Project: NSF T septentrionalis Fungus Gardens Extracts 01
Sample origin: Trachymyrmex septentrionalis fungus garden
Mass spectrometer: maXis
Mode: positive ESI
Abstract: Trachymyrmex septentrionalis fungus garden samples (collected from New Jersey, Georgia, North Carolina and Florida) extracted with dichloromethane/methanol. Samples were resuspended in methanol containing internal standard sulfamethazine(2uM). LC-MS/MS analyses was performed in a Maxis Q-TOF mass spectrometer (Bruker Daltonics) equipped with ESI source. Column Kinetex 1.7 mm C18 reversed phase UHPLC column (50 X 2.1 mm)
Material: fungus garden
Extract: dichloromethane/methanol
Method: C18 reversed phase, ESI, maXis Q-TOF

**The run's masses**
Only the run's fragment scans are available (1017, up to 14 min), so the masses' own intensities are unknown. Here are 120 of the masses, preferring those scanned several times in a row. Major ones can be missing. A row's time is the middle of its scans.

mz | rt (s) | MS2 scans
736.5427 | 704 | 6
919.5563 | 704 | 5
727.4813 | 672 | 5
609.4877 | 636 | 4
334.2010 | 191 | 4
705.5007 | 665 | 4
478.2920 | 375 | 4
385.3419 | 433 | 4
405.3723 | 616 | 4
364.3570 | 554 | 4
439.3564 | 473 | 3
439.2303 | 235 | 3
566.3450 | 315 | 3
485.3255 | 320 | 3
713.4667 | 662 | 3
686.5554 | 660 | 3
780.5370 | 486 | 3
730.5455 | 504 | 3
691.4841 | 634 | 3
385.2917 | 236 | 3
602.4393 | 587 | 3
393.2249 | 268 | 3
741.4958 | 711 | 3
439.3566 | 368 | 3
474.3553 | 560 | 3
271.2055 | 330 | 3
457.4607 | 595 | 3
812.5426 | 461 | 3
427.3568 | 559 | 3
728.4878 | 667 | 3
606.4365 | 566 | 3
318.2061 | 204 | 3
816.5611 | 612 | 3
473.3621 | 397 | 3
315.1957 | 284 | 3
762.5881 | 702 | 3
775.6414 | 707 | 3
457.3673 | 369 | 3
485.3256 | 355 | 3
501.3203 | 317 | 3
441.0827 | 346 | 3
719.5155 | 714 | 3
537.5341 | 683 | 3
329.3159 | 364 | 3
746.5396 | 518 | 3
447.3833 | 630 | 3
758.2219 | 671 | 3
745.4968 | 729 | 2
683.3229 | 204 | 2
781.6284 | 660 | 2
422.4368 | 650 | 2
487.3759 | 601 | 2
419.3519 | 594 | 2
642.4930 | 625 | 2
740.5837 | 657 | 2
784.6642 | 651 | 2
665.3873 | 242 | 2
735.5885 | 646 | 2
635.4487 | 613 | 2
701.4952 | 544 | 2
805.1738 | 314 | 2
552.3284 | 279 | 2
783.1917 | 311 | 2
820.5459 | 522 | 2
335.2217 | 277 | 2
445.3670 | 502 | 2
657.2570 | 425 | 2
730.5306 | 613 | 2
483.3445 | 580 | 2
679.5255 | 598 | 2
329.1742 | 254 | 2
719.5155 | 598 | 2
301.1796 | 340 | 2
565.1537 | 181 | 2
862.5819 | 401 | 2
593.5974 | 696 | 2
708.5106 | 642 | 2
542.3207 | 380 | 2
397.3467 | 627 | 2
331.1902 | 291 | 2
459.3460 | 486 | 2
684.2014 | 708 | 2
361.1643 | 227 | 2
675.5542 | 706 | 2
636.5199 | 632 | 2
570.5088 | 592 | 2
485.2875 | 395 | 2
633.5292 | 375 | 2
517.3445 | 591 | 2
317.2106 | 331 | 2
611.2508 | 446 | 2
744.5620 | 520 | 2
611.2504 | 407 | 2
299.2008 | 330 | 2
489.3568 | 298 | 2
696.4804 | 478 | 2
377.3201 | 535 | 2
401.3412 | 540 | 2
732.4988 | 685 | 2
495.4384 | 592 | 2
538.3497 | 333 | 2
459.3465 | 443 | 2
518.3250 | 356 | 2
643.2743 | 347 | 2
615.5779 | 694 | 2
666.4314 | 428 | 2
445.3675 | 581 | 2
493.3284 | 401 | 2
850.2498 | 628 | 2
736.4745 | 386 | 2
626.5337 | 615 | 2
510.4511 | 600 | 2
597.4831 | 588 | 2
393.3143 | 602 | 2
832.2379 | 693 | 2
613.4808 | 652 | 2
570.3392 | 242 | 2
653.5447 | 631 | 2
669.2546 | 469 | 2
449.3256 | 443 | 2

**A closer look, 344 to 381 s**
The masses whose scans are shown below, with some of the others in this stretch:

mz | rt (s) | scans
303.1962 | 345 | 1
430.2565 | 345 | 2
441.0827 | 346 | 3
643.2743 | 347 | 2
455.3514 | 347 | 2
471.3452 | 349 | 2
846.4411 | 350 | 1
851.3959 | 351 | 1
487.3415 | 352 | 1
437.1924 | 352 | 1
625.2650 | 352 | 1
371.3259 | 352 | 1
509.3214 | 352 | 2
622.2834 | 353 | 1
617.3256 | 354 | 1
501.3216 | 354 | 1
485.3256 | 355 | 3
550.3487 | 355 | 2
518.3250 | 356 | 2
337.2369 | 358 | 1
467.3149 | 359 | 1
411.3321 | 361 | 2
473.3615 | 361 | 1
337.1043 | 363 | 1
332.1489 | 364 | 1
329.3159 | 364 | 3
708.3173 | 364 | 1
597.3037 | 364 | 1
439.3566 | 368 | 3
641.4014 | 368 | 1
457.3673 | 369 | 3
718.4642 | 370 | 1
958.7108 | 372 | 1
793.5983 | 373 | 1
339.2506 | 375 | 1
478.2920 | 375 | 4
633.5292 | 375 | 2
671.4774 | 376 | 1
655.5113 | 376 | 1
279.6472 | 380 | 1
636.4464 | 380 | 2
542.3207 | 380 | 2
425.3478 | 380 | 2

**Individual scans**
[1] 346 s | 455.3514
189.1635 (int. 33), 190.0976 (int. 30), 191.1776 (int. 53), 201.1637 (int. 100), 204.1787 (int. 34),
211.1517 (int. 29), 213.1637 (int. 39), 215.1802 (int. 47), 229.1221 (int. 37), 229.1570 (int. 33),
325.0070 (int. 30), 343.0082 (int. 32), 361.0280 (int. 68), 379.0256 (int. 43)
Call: The ion is C30H47O3+. Some main peaks are unassigned, so the spectrum may be mixed.

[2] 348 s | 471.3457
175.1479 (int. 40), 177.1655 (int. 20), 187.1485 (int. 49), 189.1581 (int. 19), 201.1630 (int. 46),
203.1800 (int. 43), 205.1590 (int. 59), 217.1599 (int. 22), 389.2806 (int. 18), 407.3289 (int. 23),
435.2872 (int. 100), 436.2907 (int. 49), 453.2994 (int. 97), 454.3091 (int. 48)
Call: The ion is C30H47O4+.

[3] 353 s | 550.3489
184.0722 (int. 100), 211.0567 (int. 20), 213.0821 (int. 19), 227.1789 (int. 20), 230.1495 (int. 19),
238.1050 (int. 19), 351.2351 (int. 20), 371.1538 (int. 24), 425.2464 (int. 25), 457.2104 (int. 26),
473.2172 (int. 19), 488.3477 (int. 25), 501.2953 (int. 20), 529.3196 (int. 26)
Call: Tentative composition C27H53NO8P+.

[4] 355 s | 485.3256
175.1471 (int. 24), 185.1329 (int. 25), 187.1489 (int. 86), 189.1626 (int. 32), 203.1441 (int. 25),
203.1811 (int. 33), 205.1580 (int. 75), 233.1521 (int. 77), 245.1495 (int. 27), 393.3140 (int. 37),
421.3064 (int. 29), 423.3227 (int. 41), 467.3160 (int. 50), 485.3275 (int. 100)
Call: The ion is C30H45O5+. A better scan would help confirm this.

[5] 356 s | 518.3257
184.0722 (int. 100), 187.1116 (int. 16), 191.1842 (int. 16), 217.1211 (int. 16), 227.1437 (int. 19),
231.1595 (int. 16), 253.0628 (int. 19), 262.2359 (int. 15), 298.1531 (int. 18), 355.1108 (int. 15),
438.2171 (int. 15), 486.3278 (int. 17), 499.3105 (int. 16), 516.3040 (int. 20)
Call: Tentative composition C26H49NO7P+. A better scan would help confirm this.

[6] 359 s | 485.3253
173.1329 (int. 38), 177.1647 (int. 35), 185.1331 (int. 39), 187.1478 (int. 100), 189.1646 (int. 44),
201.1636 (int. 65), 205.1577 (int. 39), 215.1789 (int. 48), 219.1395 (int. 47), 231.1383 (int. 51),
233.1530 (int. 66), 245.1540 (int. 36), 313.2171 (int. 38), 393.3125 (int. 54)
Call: C30H45O5+; most likely C30H44O5 as [M+H]+. No structure assigned. Confidence 0.71.
Fragment ions: 313.2171 = C21H29O2+ (loss of C9H16O3) | 245.1540 = C16H21O2+ | 233.1530 = C15H21O2+ | 231.1383 = C15H19O2+ | 215.1789 = C16H23+ | 205.1577 = C14H21O+ | 201.1636 = C15H21+ | 189.1646 = C14H21+ | 187.1478 = C14H19+ | 185.1331 = C14H17+ | 173.1329 = C13H17+

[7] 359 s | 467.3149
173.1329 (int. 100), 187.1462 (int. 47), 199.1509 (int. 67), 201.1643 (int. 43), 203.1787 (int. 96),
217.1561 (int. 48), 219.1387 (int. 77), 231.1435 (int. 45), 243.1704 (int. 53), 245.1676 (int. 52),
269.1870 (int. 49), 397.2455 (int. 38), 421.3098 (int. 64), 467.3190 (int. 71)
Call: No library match. Formula: undetermined. Losses from the precursor: CH2O2 to 421.3098.

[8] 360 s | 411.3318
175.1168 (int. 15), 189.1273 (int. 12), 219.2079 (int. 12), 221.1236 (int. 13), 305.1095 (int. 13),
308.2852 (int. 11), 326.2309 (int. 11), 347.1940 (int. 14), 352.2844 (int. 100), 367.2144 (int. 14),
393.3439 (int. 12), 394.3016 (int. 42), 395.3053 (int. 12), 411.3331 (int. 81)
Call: Tentative composition C22H43N4O3+. A better scan would help confirm this.

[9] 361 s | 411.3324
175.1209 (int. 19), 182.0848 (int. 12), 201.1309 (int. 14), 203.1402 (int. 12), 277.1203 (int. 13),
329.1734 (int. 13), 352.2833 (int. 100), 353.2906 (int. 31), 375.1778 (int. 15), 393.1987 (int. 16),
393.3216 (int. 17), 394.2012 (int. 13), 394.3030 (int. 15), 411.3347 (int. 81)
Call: Tentative composition C22H43N4O3+. Confidence 0.81.
Fragment ions: 411.3347 = C22H43N4O3+ (precursor) | 393.3216 = C22H41N4O2+ (loss of H2O) | 353.2906 = C19H37N4O2+ (loss of C3H6O) | 352.2833 = C21H38NO3+ (loss of CH5N3)

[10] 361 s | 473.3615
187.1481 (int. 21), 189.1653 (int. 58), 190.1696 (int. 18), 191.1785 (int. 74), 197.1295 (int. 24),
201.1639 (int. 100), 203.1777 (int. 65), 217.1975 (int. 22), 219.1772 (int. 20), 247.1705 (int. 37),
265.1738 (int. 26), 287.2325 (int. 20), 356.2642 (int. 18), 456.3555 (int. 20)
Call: The ion is C30H49O4+.

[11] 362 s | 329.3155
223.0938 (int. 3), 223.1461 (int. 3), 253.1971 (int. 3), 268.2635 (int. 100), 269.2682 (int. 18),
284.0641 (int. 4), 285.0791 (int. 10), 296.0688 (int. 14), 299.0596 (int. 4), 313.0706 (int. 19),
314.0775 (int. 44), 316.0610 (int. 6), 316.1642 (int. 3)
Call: The ion is C19H41N2O2+. A better scan would help confirm this.

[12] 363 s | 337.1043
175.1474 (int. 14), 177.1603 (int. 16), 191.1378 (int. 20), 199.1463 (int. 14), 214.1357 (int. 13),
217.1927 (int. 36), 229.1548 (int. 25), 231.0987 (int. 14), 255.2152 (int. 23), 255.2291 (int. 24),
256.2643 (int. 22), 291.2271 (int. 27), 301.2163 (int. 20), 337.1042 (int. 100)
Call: Tentative composition C18H18NaO5+. Another ion of the same compound would help confirm this. Some main peaks are unassigned, so the spectrum may be mixed.

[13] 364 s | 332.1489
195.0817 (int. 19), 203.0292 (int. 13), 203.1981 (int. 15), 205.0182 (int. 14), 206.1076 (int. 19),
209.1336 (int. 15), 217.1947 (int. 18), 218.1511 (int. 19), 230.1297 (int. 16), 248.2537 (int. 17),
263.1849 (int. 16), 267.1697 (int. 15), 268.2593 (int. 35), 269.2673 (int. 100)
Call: Tentative composition C18H22NO5+. Another ion of the same compound would help confirm this. Some main peaks are unassigned, so the spectrum may be mixed.

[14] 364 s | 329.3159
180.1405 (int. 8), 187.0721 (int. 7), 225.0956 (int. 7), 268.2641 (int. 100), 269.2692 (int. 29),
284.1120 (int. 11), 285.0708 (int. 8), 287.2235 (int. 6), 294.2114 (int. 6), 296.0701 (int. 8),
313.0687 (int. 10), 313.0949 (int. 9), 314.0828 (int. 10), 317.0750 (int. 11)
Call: Tentative composition C19H41N2O2+. Confidence 0.84.
Chance of each structure for C19H40N2O2 [M+H]+: N,N-dimethyl-3-(tetradecanoylamino)propan-1-amine oxide, CCCCCCCCCCCCCC(=O)NCCC[N+](C)(C)[O-] (13%) | other (87%)
Fragment ions: 268.2641 = C17H34NO+ (loss of C2H7NO)

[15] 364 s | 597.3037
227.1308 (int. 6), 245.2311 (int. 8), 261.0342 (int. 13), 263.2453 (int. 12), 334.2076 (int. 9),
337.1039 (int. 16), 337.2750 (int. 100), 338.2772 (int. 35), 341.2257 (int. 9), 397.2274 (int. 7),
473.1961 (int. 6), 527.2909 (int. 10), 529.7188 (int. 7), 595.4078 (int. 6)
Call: Tentative composition C27H50O12P+. A better scan would help confirm this. Confidence 0.80.
Fragment ions: 337.2750 = C21H37O3+ | 337.1039 = C13H22O8P+

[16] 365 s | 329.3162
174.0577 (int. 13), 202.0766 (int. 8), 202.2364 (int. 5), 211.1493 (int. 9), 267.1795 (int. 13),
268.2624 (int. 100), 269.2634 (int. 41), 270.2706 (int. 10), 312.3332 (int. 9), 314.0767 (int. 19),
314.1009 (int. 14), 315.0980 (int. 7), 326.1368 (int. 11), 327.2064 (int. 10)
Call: The ion is C19H41N2O2+. A better scan would help confirm this.

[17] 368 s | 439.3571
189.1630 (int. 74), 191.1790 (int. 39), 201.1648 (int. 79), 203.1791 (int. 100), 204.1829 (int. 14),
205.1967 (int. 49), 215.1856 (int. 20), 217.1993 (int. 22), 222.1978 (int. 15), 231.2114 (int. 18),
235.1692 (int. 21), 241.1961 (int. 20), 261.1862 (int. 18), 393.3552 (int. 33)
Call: The ion is C30H47O2+. A better scan would help confirm this.

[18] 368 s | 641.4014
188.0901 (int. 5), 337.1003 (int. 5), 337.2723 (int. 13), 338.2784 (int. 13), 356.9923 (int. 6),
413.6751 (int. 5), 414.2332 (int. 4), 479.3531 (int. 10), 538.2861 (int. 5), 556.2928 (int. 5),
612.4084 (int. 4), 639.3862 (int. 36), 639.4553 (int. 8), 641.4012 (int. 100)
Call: Tentative composition C36H58NaO8+.

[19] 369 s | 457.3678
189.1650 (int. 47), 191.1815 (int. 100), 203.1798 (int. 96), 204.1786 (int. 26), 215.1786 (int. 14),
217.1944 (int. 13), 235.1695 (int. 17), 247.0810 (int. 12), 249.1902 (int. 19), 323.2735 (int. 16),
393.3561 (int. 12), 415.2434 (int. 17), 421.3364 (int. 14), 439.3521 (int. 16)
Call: The ion is C30H49O3+.

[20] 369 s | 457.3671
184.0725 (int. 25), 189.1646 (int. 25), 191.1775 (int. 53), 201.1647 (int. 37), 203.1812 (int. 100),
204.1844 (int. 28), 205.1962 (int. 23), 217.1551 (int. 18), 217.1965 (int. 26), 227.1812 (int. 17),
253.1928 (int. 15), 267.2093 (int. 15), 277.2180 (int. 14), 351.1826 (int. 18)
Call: The ion is C30H49O3+.

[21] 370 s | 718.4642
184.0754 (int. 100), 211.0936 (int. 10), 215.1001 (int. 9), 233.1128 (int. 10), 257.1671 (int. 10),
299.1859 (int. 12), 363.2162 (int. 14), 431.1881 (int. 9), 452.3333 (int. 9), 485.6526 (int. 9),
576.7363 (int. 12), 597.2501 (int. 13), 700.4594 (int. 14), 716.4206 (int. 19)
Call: Probably PS 31:2, C37H68NO10P, as [M+H]+. Confidence 0.74.
Fragment ions: 363.2162 = C21H31O5+ | 299.1859 = C16H27O5+ | 184.0754 = C12H10NO+

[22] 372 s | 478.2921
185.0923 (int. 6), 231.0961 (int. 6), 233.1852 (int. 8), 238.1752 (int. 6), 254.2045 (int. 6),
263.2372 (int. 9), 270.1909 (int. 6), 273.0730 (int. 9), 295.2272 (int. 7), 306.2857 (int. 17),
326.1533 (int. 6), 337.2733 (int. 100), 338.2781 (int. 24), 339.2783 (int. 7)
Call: Level 3: LPE 18:2 | C23H44NO7P | [M+H]+. Double-bond position and branching are not determined.
Fragment ions: 337.2733 = C21H37O3+ (loss of C2H8NO4P) | 295.2272 = C18H31O3+ (loss of C5H14NO4P) | 263.2372 = C18H31O+

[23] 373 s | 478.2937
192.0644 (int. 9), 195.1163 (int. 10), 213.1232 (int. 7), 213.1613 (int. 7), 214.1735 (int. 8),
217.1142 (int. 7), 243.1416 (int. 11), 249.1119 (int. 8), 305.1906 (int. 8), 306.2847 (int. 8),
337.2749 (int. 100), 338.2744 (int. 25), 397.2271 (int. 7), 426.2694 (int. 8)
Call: Tentative composition C23H45NO7P+. Confidence 0.79.
Fragment ions: 337.2749 = C21H37O3+ (loss of C2H8NO4P) | 249.1119 = C14H17O4+ | 195.1163 = C15H15+ | 192.0644 = C10H10NO3+

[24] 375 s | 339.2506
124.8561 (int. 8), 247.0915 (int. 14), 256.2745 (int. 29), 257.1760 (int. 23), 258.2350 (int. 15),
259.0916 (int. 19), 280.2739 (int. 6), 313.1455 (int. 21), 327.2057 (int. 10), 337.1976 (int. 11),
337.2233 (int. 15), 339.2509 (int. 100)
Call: Tentative composition C18H36NaO4+.

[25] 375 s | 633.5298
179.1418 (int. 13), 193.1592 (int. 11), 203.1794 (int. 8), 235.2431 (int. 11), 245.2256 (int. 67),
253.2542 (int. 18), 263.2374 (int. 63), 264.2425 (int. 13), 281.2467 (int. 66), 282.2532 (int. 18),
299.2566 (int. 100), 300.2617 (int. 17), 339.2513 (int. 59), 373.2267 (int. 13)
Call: The ion is C36H73O8+. Confidence 0.95. Class: Fatty Acyls.
Fragment ions: 339.2513 = C20H35O4+ | 299.2566 = C18H35O3+ | 281.2467 = C18H33O2+ | 263.2374 = C18H31O+ | 245.2256 = C18H29+ | 203.1794 = C15H23+ | 193.1592 = C13H21O+

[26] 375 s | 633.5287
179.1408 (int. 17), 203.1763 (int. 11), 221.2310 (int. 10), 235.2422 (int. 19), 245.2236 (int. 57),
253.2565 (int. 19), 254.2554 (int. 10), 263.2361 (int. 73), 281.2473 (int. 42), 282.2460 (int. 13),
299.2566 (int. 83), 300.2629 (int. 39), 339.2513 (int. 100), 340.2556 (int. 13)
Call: The ion is C36H73O8+. Confidence 0.95. Class: Fatty Acyls.
Fragment ions: 339.2513 = C20H35O4+ | 299.2566 = C18H35O3+ | 281.2473 = C18H33O2+ | 263.2361 = C18H31O+ | 235.2422 = C17H31+

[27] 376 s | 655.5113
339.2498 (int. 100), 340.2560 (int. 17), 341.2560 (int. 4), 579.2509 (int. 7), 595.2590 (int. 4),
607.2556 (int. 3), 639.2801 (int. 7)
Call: Tentative composition C36H72NaO8+. Confidence 0.86.
Fragment ions: 339.2498 = C18H36NaO4+

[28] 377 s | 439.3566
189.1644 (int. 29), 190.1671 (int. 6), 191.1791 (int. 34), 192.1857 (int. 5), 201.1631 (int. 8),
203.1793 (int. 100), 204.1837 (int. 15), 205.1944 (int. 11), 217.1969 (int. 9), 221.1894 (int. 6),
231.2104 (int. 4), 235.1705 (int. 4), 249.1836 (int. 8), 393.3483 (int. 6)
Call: The ion is C30H47O2+. Confidence 1.00. Class: Prenol lipids.
Fragment ions: 249.1836 = C16H25O2+ (loss of C14H22) | 221.1894 = C15H25O+ | 205.1944 = C15H25+ | 203.1793 = C15H23+ | 201.1631 = C15H21+ | 191.1791 = C14H23+ | 189.1644 = C14H21+

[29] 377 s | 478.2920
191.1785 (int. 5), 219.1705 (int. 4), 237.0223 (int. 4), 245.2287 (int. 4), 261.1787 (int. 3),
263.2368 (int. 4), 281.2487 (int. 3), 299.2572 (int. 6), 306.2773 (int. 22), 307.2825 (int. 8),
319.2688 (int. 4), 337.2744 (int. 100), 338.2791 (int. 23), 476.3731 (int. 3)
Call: Level 3: LPE 18:2 | C23H44NO7P | [M+H]+.
Fragment ions: 337.2744 = C21H37O3+ (loss of C2H8NO4P) | 299.2572 = C18H35O3+ (loss of C5H10NO4P) | 191.1785 = C14H23+

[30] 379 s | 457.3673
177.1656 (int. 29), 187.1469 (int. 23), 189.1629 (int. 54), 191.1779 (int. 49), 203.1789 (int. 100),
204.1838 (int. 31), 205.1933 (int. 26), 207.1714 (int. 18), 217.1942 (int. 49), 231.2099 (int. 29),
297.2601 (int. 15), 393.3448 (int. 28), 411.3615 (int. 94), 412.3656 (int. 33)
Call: The ion is C30H49O3+. A better scan would help confirm this. Confidence 0.96.
Chance of each structure: Katonic acid, CC1(C(=O)O)CCC2(C)CCC3(C)C(=CCC4C5(C)CCC(O)C(C)(C)C5CCC43C)C2C1 as [M+H]+ (5%) | Oleanolic acid, CC1(C)CCC2(C(=O)O)CCC3(C)C(=CCC4C5(C)CCC(O)C(C)(C)C5CCC43C)C2C1 as [M+H]+ (5%) | CC1CCC2(OC=O)CCC3(C)C(=CCC4C5(C)CCC(O)C(C)(C)C5CCC43C)C2C1C as [M+H]+ (5%) | CC(CO)C1CCC2(C(=O)O)CCC3(C)C(CCC4C5(C)CCC(O)C(C)(C)C5CCC43C)C12 as [M+H-H2O]+ (4%) | Betulinic Acid, C=C(C)C1CCC2(C(=O)O)CCC3(C)C(CCC4C5(C)CCC(O)C(C)(C)C5CCC43C)C12 as [M+H]+ (4%) | other (77%)
Fragment ions: 411.3615 = C29H47O+ (loss of CH2O2) | 231.2099 = C17H27+ | 217.1942 = C16H25+ | 203.1789 = C15H23+ | 189.1629 = C14H21+

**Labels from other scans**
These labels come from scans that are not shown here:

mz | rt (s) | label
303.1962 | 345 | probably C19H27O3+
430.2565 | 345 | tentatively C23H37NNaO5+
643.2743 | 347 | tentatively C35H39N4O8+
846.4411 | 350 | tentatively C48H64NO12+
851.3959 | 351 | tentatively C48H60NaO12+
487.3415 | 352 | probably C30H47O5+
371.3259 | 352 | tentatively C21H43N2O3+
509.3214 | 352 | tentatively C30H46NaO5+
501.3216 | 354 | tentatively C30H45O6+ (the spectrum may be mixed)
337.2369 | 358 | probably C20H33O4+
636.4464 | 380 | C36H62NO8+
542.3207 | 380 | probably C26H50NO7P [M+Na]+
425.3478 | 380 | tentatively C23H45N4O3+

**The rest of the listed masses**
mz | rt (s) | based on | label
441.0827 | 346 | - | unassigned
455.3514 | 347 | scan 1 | probably C30H47O3+ (the spectrum may be mixed)
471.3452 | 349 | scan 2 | probably C30H47O4+
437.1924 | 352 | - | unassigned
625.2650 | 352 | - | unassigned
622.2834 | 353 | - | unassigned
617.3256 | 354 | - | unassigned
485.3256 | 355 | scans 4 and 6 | probably C30H44O5 [M+H]+
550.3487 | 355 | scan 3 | tentatively C27H53NO8P+
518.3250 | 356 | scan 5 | tentatively C26H49NO7P+
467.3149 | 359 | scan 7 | unassigned
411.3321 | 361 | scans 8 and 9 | tentatively C22H43N4O3+
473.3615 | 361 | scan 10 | probably C30H49O4+
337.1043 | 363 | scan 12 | tentatively C18H18NaO5+ (the spectrum may be mixed)
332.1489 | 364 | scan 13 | tentatively C18H22NO5+ (the spectrum may be mixed)
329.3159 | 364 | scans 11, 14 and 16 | probably C19H41N2O2+
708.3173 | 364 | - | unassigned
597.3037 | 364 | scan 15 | tentatively C27H50O12P+
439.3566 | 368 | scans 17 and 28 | probably C30H47O2+
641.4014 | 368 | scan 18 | tentatively C36H58NaO8+
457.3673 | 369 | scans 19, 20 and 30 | probably C30H49O3+
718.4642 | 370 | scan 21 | likely PS 31:2, C37H68NO10P [M+H]+
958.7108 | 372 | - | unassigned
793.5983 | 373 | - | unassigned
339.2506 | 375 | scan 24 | tentatively C18H36NaO4+
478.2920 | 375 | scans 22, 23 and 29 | LPE 18:2, C23H44NO7P [M+H]+
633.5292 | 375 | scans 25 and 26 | C36H73O8+
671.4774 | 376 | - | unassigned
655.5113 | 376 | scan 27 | tentatively C36H72NaO8+
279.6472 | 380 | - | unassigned